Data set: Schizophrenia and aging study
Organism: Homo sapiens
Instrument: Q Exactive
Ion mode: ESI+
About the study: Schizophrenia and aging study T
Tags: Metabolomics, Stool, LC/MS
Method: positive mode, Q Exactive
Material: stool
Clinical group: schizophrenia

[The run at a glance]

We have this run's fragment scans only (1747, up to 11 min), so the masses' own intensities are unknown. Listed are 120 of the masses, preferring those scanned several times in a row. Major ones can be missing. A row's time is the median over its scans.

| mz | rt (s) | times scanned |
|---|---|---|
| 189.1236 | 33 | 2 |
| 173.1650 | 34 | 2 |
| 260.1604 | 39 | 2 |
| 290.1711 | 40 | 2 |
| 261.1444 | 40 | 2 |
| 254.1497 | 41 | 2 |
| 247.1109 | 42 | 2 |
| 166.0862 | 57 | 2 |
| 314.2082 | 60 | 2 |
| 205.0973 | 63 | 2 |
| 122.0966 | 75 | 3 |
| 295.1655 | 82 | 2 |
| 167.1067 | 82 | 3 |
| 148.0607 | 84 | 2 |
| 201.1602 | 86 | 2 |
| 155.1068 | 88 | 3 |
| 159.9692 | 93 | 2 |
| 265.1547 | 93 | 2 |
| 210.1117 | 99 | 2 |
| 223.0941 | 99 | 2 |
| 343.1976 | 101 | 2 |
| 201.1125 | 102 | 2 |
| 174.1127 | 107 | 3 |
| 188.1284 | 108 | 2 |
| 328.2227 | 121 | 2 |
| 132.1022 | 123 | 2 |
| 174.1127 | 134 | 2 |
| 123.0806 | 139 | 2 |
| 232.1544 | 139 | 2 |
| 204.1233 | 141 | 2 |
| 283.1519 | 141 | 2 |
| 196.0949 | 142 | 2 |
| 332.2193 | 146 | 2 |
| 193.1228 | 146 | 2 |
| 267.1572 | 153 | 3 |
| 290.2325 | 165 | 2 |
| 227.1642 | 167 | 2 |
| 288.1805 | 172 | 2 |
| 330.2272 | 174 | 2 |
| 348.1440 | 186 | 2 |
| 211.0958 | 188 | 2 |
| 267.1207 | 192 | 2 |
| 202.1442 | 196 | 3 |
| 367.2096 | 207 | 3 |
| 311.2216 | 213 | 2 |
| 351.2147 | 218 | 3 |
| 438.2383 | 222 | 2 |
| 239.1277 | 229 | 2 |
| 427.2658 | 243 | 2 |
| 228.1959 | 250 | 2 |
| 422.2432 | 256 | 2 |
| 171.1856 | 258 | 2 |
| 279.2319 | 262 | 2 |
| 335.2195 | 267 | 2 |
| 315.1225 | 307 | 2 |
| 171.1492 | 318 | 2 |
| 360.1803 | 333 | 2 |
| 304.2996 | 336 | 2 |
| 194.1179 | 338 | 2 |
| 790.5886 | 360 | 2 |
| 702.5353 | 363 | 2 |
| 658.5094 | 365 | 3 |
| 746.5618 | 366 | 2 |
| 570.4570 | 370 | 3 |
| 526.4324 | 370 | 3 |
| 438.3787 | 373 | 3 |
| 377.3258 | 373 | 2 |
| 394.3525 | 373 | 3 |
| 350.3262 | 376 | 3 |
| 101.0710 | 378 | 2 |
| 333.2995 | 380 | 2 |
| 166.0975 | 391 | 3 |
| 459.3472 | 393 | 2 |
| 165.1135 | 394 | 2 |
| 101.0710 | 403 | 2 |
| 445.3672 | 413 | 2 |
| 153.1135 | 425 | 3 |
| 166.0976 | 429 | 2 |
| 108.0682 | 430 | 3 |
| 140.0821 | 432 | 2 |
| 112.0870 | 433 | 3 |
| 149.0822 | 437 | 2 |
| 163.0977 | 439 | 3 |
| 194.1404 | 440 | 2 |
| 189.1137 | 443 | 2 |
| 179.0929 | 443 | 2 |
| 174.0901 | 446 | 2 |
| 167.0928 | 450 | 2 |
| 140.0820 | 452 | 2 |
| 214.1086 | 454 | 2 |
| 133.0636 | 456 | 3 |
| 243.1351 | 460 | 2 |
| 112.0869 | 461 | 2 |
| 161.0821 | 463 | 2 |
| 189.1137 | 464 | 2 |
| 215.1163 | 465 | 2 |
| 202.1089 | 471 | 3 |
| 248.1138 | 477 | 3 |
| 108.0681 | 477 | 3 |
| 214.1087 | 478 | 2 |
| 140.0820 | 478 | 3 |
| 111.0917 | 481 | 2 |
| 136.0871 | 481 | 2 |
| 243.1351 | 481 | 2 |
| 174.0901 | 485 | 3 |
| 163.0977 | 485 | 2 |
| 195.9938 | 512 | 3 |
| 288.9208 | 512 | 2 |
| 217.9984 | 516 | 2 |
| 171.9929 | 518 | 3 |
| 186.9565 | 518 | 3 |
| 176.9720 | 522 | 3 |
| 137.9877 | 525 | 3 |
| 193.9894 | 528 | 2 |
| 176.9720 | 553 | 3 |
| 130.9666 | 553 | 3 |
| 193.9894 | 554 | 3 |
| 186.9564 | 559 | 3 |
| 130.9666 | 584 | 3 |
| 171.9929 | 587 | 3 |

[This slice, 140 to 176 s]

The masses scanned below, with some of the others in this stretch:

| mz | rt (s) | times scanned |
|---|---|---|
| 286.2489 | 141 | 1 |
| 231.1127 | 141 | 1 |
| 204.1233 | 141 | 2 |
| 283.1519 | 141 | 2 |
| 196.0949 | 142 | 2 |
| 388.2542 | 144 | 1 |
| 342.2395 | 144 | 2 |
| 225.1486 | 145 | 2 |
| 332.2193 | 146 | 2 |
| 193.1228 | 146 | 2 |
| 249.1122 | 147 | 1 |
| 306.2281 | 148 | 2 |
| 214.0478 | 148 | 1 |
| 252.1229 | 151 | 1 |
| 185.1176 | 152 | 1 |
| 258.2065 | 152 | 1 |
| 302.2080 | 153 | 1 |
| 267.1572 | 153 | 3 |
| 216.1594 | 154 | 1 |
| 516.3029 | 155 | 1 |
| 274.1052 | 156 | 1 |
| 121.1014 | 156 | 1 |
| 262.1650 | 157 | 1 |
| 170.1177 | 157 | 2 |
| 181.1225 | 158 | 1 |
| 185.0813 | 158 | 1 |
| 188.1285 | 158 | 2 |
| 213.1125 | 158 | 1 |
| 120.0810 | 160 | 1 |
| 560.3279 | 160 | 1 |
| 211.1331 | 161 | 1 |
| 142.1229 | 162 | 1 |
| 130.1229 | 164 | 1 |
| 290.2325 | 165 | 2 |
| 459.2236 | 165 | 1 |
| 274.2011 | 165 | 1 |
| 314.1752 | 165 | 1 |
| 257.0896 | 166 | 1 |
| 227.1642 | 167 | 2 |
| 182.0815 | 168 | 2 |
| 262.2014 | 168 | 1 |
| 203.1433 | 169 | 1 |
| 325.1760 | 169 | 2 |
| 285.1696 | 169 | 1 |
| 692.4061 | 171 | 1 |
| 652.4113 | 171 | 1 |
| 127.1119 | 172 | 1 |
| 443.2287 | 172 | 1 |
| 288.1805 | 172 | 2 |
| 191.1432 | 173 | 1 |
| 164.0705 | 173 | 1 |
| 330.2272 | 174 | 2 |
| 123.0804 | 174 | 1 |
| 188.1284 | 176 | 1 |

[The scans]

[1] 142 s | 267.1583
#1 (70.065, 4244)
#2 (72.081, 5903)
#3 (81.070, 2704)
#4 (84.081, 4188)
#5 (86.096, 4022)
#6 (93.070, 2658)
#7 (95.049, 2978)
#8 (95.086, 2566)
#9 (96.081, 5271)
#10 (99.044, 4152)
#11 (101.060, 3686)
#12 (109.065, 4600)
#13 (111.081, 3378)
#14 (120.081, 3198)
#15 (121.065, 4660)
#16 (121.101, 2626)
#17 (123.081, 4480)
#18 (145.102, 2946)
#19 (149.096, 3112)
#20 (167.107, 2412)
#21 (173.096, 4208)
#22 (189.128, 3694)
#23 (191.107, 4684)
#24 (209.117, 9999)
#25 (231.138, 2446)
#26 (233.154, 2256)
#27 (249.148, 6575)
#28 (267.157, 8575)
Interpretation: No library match. Formula: undetermined. Neutral losses: H2O to 249.148, 2 H2O to 231.138, C6H10O4 to 121.101. Small ions: 149.096 C10H13O+, 145.102 C11H13+, 123.081 C8H11O+, 121.101 C9H13+, 121.065 C8H9O+, 120.081 C8H10N+, 111.081 C7H11O+, 109.065 C7H9O+, 101.060 C5H9O2+, 99.044 C5H7O2+, 96.081 C6H10N+, 95.086 C7H11+, 95.049 C6H7O+, 93.070 C7H9+, 86.096 C5H12N+, 84.081 C5H10N+, 81.070 C6H9+, 72.081 C4H10N+, 70.065 C4H8N+. Possible markers: 120.081 (phenylalanine immonium), 86.096 (leucine or isoleucine immonium), 84.081 (lysine or pipecolate immonium).

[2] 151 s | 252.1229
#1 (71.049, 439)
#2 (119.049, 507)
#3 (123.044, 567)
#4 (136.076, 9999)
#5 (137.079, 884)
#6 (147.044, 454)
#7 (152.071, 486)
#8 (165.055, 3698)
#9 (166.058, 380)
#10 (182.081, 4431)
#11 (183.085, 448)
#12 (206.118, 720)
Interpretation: C13H17NO4, seen as [M+H]+. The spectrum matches Tyr-C4:0, CCCC(=O)NC(Cc1ccc(O)cc1)C(=O)O (MSI level 2).
Assigned peaks: 206.118: C12H16NO2+ (CH2O2 lost); 182.081: C9H12NO3+ from *NC(Cc1ccc(O)cc1)C(=O)O; 165.055: C9H9O3+ from *C(Cc1ccc(O)cc1)C(=O)O; 147.044: C9H7O2+; 136.076: C8H10NO+ tyrosine immonium; 123.044: C7H7O2+; 119.049: C8H7O+; 71.049: C4H7O+ from *C(=O)CCC

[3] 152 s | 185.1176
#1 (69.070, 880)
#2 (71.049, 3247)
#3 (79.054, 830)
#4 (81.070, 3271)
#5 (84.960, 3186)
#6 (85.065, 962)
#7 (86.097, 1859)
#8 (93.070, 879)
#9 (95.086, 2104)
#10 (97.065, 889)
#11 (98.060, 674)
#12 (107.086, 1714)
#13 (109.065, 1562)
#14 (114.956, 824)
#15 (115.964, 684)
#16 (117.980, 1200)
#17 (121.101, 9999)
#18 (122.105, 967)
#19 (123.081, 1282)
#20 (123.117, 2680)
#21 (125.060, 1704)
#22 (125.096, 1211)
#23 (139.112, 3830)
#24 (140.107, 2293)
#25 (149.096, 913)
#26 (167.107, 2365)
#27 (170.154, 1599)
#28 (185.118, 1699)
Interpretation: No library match. Formula: undetermined. Neutral losses: H2O to 167.107, CH2O2 to 139.112, C2H4O2 to 125.096, CH2O2 + H2O to 121.101. Small ions: 140.107 C8H14NO+, 139.112 C9H15O+, 125.096 C8H13O+, 125.060 C7H9O2+, 123.117 C9H15+, 123.081 C8H11O+, 121.101 C9H13+, 109.065 C7H9O+, 107.086 C8H11+, 97.065 C6H9O+, 95.086 C7H11+, 93.070 C7H9+, 85.065 C5H9O+, 81.070 C6H9+, 79.054 C6H7+, 71.049 C4H7O+, 69.070 C5H9+.

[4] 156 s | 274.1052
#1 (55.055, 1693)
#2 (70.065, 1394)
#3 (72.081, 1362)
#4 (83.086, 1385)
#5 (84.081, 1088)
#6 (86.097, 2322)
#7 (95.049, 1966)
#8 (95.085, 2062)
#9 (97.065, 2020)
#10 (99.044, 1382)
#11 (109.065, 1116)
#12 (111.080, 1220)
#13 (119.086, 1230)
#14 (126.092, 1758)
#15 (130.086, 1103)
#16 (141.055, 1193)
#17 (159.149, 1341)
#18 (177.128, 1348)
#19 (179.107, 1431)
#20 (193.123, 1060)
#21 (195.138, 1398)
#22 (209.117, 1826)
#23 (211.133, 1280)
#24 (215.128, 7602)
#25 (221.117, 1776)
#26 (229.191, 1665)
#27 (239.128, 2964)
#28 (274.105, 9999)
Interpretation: Comes out with scan 2, and the two masses fit one molecule, C13H17NO4, as [M+H]+ there and [M+Na]+ here. The ion is then C13H17NNaO4+.
Assigned peaks: 274.105: precursor; 221.117: C13H17O3+ (NNaO lost); 209.117: C12H17O3+ (CNNaO lost); 193.123: C12H17O2+ (CNNaO2 lost); 179.107: C11H15O2+ (C2H2NNaO2 lost); 177.128: C12H17O+ (CNNaO3 lost); 141.055: C7H9O3+; 130.086: C6H12NO2+; 126.092: C7H12NO+; 119.086: C9H11+; 111.080: C7H11O+; 109.065: C7H9O+; 99.044: C5H7O2+; 97.065: C6H9O+; 95.085: C7H11+; 95.049: C6H7O+; 86.097: C5H12N+; 84.081: C5H10N+; 83.086: C6H11+; 72.081: C4H10N+; 70.065: C4H8N+; 55.055: C4H7+

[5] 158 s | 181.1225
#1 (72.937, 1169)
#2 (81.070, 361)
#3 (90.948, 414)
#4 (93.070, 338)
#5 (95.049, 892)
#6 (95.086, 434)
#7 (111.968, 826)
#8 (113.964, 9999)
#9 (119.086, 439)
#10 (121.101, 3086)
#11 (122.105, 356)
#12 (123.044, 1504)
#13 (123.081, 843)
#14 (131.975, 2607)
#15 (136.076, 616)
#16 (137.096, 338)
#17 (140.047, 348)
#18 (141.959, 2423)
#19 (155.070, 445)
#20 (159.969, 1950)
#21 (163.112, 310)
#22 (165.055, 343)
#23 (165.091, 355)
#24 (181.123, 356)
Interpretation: Likely formula C11H16O2 ([M+H]+, ion C11H17O2+). Much of the strong signal is not assigned to this ion.

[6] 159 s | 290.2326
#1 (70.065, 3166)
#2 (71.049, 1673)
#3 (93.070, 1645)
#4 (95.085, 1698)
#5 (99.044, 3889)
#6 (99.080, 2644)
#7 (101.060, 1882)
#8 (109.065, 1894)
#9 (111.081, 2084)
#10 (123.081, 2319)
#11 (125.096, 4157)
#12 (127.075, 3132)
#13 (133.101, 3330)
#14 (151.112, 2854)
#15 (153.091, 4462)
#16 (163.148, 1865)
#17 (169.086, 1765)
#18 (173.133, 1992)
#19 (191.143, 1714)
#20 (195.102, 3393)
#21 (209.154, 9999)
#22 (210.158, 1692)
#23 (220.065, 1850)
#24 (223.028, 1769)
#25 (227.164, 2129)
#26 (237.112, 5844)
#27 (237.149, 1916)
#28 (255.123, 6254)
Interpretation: Best ion formula, uncertain: C15H32NO4+. (p = 0.74).
Assigned peaks: 227.164: C13H23O3+; 209.154: C13H21O2+; 191.143: C13H19O+; 173.133: C13H17+; 163.148: C12H19+; 153.091: C9H13O2+; 151.112: C10H15O+; 133.101: C10H13+; 127.075: C7H11O2+; 125.096: C8H13O+; 123.081: C8H11O+; 111.081: C7H11O+; 109.065: C7H9O+; 101.060: C5H9O2+; 99.080: C6H11O+; 99.044: C5H7O2+; 95.085: C7H11+; 93.070: C7H9+; 71.049: C4H7O+

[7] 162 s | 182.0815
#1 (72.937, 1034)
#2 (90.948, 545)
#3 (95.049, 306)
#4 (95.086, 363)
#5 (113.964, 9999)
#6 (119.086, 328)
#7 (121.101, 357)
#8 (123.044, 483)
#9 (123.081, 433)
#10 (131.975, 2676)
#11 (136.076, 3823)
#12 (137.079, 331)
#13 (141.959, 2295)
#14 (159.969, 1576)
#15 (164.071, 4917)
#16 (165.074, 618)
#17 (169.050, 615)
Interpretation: Best ion formula, uncertain: C9H12NO3+. Much of the strong signal is not assigned to this ion.

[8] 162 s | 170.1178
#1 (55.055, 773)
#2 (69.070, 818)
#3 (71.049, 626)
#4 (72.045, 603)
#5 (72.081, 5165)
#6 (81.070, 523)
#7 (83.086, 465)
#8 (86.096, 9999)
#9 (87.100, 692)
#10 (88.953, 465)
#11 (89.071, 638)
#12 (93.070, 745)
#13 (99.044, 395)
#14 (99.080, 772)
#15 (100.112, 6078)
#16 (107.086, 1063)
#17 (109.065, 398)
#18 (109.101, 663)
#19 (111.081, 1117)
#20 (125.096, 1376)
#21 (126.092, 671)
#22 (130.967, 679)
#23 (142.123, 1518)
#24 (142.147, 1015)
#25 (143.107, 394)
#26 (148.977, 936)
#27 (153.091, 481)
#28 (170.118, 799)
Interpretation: Likely formula C9H15NO2 ([M+H]+, ion C9H16NO2+). (p = 0.78).
Assigned peaks: 170.118: precursor; 153.091: C9H13O2+ (NH3 lost); 142.123: C8H16NO+ (CO lost); 126.092: C7H12NO+ (C2H4O lost); 125.096: C8H13O+ (CH3NO lost); 111.081: C7H11O+ (C2H5NO lost); 109.101: C8H13+ (CH3NO2 lost); 107.086: C8H11+ (CH5NO2 lost); 100.112: C6H14N+ (C3H2O2 lost); 99.080: C6H11O+ (C3H5NO lost); 93.070: C7H9+ (C2H7NO2 lost); 86.096: C5H12N+ (C4H4O2 lost); 83.086: C6H11+ (C3H5NO2 lost); 81.070: C6H9+ (C3H7NO2 lost); 72.081: C4H10N+ (C5H6O2 lost); 72.045: C3H6NO+ (C6H10O lost); 71.049: C4H7O+ (C5H9NO lost); 69.070: C5H9+; 55.055: C4H7+

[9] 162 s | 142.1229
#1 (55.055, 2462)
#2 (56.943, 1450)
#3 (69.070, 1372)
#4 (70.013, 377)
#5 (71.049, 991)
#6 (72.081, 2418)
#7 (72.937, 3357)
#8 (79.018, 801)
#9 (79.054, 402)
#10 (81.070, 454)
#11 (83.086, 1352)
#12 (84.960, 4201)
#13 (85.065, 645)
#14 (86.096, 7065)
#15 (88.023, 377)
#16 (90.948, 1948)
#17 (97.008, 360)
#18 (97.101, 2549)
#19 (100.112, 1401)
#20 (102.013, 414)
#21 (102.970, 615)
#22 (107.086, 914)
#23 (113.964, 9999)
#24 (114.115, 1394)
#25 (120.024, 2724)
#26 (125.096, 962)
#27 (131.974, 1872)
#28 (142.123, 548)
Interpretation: Ion formula C8H16NO+; adduct and structure open. Much of the strong signal is not assigned to this ion.

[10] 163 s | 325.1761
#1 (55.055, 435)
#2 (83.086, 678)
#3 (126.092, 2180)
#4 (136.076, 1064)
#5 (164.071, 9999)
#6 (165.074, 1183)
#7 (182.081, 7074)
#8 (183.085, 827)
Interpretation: Best ion formula, uncertain: C16H25N2O5+. A better scan would help confirm this. (p = 0.74).
Assigned peaks: 182.081: C9H12NO3+; 164.071: C9H10NO2+; 136.076: C8H10NO+; 126.092: C7H12NO+; 83.086: C6H11+; 55.055: C4H7+

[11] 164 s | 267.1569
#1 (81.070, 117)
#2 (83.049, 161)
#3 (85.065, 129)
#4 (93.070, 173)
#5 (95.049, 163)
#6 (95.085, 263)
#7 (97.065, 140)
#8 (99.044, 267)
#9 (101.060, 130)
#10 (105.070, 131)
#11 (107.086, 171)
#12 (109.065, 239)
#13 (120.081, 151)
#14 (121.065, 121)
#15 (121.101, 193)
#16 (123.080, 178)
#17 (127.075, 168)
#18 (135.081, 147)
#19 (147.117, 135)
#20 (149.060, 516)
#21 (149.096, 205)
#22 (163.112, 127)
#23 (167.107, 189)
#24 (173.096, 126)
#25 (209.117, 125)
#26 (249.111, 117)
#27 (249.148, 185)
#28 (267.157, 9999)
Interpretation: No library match. Formula: undetermined. Small ions: 127.075 C7H11O2+, 120.081 C8H10N+, 101.060 C5H9O2+, 99.044 C5H7O2+, 97.065 C6H9O+, 95.085 C7H11+, 85.065 C5H9O+, 83.049 C5H7O+, 81.070 C6H9+. Possible markers: 120.081 (phenylalanine immonium).

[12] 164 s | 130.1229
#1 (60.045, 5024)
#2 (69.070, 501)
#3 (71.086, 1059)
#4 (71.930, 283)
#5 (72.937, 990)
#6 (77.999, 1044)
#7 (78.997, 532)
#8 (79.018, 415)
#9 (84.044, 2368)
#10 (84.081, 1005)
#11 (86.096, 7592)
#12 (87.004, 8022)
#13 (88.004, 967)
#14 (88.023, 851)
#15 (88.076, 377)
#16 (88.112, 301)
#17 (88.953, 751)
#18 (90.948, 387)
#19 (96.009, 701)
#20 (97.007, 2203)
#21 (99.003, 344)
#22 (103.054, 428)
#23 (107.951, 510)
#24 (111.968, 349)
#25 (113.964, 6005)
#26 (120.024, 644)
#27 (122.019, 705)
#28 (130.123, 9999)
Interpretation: Best ion formula, uncertain: C7H16NO+.

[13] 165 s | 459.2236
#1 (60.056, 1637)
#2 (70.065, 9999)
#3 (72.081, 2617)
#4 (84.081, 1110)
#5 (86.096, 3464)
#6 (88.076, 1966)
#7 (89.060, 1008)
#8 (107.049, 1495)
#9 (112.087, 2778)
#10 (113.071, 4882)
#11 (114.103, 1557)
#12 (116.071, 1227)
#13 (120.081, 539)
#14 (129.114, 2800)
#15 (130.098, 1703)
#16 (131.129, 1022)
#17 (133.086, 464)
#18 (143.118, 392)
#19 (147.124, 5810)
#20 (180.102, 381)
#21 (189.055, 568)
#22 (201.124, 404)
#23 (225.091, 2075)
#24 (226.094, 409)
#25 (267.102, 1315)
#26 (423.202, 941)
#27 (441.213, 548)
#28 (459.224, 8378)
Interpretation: Best ion formula, uncertain: C23H31N4O6+. This ion alone may not settle the call. (p = 0.75).
Assigned peaks: 459.224: precursor; 441.213: C23H29N4O5+ (H2O lost); 423.202: C23H27N4O4+ (2 H2O lost); 267.102: C17H15O3+; 225.091: C15H13O2+; 201.124: C9H17N2O3+; 189.055: C11H9O3+; 147.124: C5H15N4O+; 131.129: C5H15N4+; 130.098: C5H12N3O+; 129.114: C5H13N4+; 120.081: C8H10N+; 116.071: C5H10NO2+; 114.103: C5H12N3+; 113.071: C5H9N2O+; 112.087: C5H10N3+; 107.049: C7H7O+; 88.076: C4H10NO+; 86.096: C5H12N+; 84.081: C5H10N+; 72.081: C4H10N+; 70.065: C4H8N+

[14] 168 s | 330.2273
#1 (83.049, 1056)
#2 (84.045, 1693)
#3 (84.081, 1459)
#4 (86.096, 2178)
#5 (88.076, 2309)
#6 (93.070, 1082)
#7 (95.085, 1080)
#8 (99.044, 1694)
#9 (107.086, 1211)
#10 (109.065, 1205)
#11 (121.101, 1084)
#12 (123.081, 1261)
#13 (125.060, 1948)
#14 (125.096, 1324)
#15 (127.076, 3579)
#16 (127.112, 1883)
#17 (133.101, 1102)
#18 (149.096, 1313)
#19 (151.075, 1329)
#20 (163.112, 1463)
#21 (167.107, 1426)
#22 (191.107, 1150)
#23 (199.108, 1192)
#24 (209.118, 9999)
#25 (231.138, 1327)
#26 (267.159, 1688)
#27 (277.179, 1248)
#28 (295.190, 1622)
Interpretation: Best ion formula, uncertain: C17H32NO5+. (p = 0.79).
Assigned peaks: 295.190: C17H27O4+ (H2O + NH3 lost); 277.179: C17H25O3+ (2 H2O + NH3 lost); 267.159: C15H23O4+; 231.138: C15H19O2+; 167.107: C10H15O2+; 163.112: C11H15O+; 151.075: C9H11O2+; 149.096: C10H13O+; 133.101: C10H13+; 127.112: C8H15O+; 127.076: C7H11O2+; 125.096: C8H13O+; 125.060: C7H9O2+; 123.081: C8H11O+; 121.101: C9H13+; 109.065: C7H9O+; 107.086: C8H11+; 99.044: C5H7O2+; 95.085: C7H11+; 93.070: C7H9+; 83.049: C5H7O+

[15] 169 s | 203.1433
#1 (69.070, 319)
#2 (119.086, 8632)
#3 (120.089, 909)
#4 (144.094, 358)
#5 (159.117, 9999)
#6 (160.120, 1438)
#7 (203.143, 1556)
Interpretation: Ion formula C14H19O+; adduct and structure open. (p = 0.99).
Assigned peaks: 203.143: precursor; 159.117: C12H15+ (C2H4O lost); 119.086: C9H11+ (C5H8O lost)

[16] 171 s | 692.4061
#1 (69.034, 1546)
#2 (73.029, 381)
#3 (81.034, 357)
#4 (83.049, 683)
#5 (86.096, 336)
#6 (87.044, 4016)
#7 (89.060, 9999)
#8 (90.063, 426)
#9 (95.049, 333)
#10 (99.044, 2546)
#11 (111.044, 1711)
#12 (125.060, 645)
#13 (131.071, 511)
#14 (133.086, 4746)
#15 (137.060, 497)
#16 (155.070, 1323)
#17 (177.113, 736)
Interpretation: Likely formula C30H58O16 ([M+NH4]+, ion C30H62NO16+). (p = 0.96).
Assigned peaks: 177.113: C8H17O4+; 155.070: C8H11O3+; 137.060: C8H9O2+; 133.086: C6H13O3+; 131.071: C6H11O3+; 125.060: C7H9O2+; 111.044: C6H7O2+; 99.044: C5H7O2+; 89.060: C4H9O2+; 87.044: C4H7O2+; 83.049: C5H7O+; 69.034: C4H5O+

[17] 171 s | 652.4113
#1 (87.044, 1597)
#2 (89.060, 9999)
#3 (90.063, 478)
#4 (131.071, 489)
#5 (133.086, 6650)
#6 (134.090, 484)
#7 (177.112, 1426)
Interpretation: Tentative: HO-PEG14-OH (C28H58O15, [M+NH4]+), C(COCCOCCOCCOCCOCCOCCOCCOCCOCCOCCOCCO)OCCOCCO, or a close isomer.
Assigned peaks: 177.112: C8H17O4+; 133.086: C6H13O3+; 131.071: C6H11O3+; 89.060: C4H9O2+; 87.044: C4H7O2+

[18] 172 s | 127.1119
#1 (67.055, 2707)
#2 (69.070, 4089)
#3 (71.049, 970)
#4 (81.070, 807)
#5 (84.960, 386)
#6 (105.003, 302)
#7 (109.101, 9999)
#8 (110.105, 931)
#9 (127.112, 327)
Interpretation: Ion formula C8H15O+; adduct and structure open. (p = 1.00).
Assigned peaks: 127.112: precursor; 109.101: C8H13+ (H2O lost); 81.070: C6H9+ (C2H6O lost); 71.049: C4H7O+ (C4H8 lost); 69.070: C5H9+ (C3H6O lost); 67.055: C5H7+ (C3H8O lost)

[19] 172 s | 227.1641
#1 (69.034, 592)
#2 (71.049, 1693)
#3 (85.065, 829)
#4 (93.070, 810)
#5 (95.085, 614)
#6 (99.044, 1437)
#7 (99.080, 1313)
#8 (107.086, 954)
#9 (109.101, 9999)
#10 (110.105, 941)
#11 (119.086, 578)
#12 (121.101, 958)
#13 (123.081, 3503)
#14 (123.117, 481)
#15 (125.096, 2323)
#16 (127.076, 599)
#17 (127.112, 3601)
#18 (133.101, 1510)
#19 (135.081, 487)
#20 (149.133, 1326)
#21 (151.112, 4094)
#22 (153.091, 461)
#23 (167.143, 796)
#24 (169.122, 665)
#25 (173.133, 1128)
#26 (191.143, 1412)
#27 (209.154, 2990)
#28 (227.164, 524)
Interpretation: Ion formula C13H23O3+; adduct and structure open. (p = 1.00).
Assigned peaks: 227.164: precursor; 209.154: C13H21O2+ (H2O lost); 191.143: C13H19O+ (2 H2O lost); 173.133: C13H17+ (3 H2O lost); 169.122: C10H17O2+ (C3H6O lost); 167.143: C11H19O+ (C2H4O2 lost); 153.091: C9H13O2+ (C4H10O lost); 151.112: C10H15O+ (C3H8O2 lost); 149.133: C11H17+ (C2H6O3 lost); 133.101: C10H13+; 127.112: C8H15O+; 127.076: C7H11O2+; 125.096: C8H13O+; 123.117: C9H15+; 123.081: C8H11O+; 121.101: C9H13+; 119.086: C9H11+; 109.101: C8H13+; 107.086: C8H11+; 99.080: C6H11O+; 99.044: C5H7O2+; 95.085: C7H11+; 93.070: C7H9+; 85.065: C5H9O+; 71.049: C4H7O+; 69.034: C4H5O+

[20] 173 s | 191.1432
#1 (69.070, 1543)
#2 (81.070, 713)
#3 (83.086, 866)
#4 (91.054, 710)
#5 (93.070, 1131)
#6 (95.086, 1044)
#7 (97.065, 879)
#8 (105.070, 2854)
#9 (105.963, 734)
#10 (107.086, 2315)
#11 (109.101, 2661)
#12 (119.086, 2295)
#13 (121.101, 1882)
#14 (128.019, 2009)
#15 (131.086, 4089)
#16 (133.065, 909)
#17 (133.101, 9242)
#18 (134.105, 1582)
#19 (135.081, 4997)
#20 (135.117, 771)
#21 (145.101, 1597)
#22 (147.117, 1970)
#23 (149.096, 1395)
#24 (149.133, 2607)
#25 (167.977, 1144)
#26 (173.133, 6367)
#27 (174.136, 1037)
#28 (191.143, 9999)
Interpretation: Ion formula C13H19O+; adduct and structure open. (p = 1.00).
Assigned peaks: 191.143: precursor; 173.133: C13H17+ (H2O lost); 149.133: C11H17+ (C2H2O lost); 149.096: C10H13O+ (C3H6 lost); 147.117: C11H15+ (C2H4O lost); 145.101: C11H13+ (C2H6O lost); 135.117: C10H15+ (C3H4O lost); 135.081: C9H11O+ (C4H8 lost); 133.101: C10H13+ (C3H6O lost); 133.065: C9H9O+ (C4H10 lost); 131.086: C10H11+ (C3H8O lost); 121.101: C9H13+ (C4H6O lost); 119.086: C9H11+ (C4H8O lost); 109.101: C8H13+ (C5H6O lost); 107.086: C8H11+ (C5H8O lost); 105.070: C8H9+ (C5H10O lost); 97.065: C6H9O+ (C7H10 lost); 95.086: C7H11+ (C6H8O lost); 93.070: C7H9+ (C6H10O lost); 91.054: C7H7+; 83.086: C6H11+; 81.070: C6H9+; 69.070: C5H9+

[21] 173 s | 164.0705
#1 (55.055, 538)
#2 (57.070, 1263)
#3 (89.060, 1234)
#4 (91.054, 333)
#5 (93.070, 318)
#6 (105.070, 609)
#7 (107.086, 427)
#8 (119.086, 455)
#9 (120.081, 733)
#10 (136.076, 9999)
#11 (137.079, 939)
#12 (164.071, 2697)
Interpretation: Ion formula C9H10NO2+; adduct and structure open. (p = 1.00).
Chance of each structure for C9H11NO3 [M+H-H2O]+: Tyrosine, NC(Cc1ccc(O)cc1)C(=O)O: 0.15; something else: 0.85
Assigned peaks: 164.071: precursor; 136.076: C8H10NO+ (CO lost); 120.081: C8H10N+ (CO2 lost); 105.070: C8H9+ (CHNO2 lost); 55.055: C4H7+

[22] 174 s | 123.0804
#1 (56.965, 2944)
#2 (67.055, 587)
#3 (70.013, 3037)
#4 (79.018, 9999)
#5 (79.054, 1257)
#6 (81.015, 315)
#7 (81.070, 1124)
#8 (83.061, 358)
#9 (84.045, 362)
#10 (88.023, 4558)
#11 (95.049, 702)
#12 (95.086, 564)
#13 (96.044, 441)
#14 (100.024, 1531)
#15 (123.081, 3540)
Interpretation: Likely formula C8H10O ([M+H]+, ion C8H11O+). (p = 0.98).
Assigned peaks: 123.081: precursor; 95.086: C7H11+ (CO lost); 95.049: C6H7O+ (C2H4 lost); 81.070: C6H9+ (C2H2O lost); 79.054: C6H7+ (C2H4O lost); 79.018: C5H3O+ (C3H8 lost); 67.055: C5H7+ (C3H4O lost)

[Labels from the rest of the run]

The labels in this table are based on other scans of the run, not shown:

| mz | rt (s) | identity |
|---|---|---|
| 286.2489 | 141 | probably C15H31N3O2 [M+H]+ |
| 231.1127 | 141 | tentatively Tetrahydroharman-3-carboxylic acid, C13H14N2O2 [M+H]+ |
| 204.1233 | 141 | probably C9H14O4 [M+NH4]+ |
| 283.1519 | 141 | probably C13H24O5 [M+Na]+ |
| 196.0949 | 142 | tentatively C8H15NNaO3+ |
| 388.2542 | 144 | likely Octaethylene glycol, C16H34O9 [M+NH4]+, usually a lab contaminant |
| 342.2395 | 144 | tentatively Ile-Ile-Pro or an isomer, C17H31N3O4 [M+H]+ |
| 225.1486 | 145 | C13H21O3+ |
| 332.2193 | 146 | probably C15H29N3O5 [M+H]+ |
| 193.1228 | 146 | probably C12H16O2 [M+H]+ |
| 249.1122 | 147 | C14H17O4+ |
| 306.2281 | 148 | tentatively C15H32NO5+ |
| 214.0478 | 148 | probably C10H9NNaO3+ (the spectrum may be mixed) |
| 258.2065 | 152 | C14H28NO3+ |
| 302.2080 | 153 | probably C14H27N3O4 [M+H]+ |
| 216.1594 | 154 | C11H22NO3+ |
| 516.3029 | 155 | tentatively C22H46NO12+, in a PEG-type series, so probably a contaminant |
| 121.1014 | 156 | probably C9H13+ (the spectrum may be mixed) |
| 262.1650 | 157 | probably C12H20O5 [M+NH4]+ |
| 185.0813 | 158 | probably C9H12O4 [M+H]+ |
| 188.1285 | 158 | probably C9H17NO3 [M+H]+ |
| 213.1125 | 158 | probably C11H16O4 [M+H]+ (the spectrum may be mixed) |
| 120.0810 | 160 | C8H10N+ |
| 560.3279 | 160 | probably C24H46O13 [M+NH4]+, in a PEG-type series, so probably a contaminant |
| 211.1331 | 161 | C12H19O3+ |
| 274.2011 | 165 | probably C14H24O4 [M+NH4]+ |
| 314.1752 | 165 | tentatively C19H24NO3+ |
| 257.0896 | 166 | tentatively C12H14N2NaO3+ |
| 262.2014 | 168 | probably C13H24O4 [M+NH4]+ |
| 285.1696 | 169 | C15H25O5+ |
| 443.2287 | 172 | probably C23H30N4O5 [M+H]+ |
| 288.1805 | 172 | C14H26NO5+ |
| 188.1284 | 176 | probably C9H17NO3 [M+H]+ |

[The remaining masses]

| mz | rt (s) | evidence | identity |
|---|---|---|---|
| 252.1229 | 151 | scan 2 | putatively Tyr-C4:0, C13H17NO4 [M+H]+ |
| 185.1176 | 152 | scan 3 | not assigned |
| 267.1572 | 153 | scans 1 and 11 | not assigned |
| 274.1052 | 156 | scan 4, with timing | probably [M+Na]+ of the molecule that gives 252.1229 (putatively Tyr-C4:0) |
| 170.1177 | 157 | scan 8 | probably C9H15NO2 [M+H]+ |
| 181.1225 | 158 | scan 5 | probably C11H16O2 [M+H]+ (the spectrum may be mixed) |
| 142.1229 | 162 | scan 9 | probably C8H16NO+ (the spectrum may be mixed) |
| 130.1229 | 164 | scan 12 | tentatively C7H16NO+ |
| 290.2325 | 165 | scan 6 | tentatively C15H32NO4+ |
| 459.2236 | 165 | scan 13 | tentatively C23H31N4O6+ |
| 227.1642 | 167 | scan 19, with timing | probably [M+H-H2O]+ of the molecule that gives 262.2014 (C13H24O4) |
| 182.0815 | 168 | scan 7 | tentatively C9H12NO3+ (the spectrum may be mixed) |
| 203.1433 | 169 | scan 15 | C14H19O+ |
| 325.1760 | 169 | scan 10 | tentatively C16H25N2O5+ |
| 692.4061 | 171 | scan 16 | probably C30H58O16 [M+NH4]+, in a PEG-type series, so probably a contaminant |
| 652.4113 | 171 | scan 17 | tentatively HO-PEG14-OH or an isomer, C28H58O15 [M+NH4]+, usually a lab contaminant |
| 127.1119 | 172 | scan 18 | C8H15O+ |
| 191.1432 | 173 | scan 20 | C13H19O+ |
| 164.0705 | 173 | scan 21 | C9H10NO2+ |
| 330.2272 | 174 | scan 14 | tentatively C17H32NO5+ |
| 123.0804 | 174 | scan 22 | probably C8H10O [M+H]+ |

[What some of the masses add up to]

- At 151 s, 2 masses probably come from one molecule, putatively Tyr-C4:0 (C13H17NO4): 252.1229 [M+H]+ and 274.1052 [M+Na]+.
- At 168 s, 2 masses probably come from one molecule, C13H24O4: 262.2014 [M+NH4]+ and 227.1642 [M+H-H2O]+.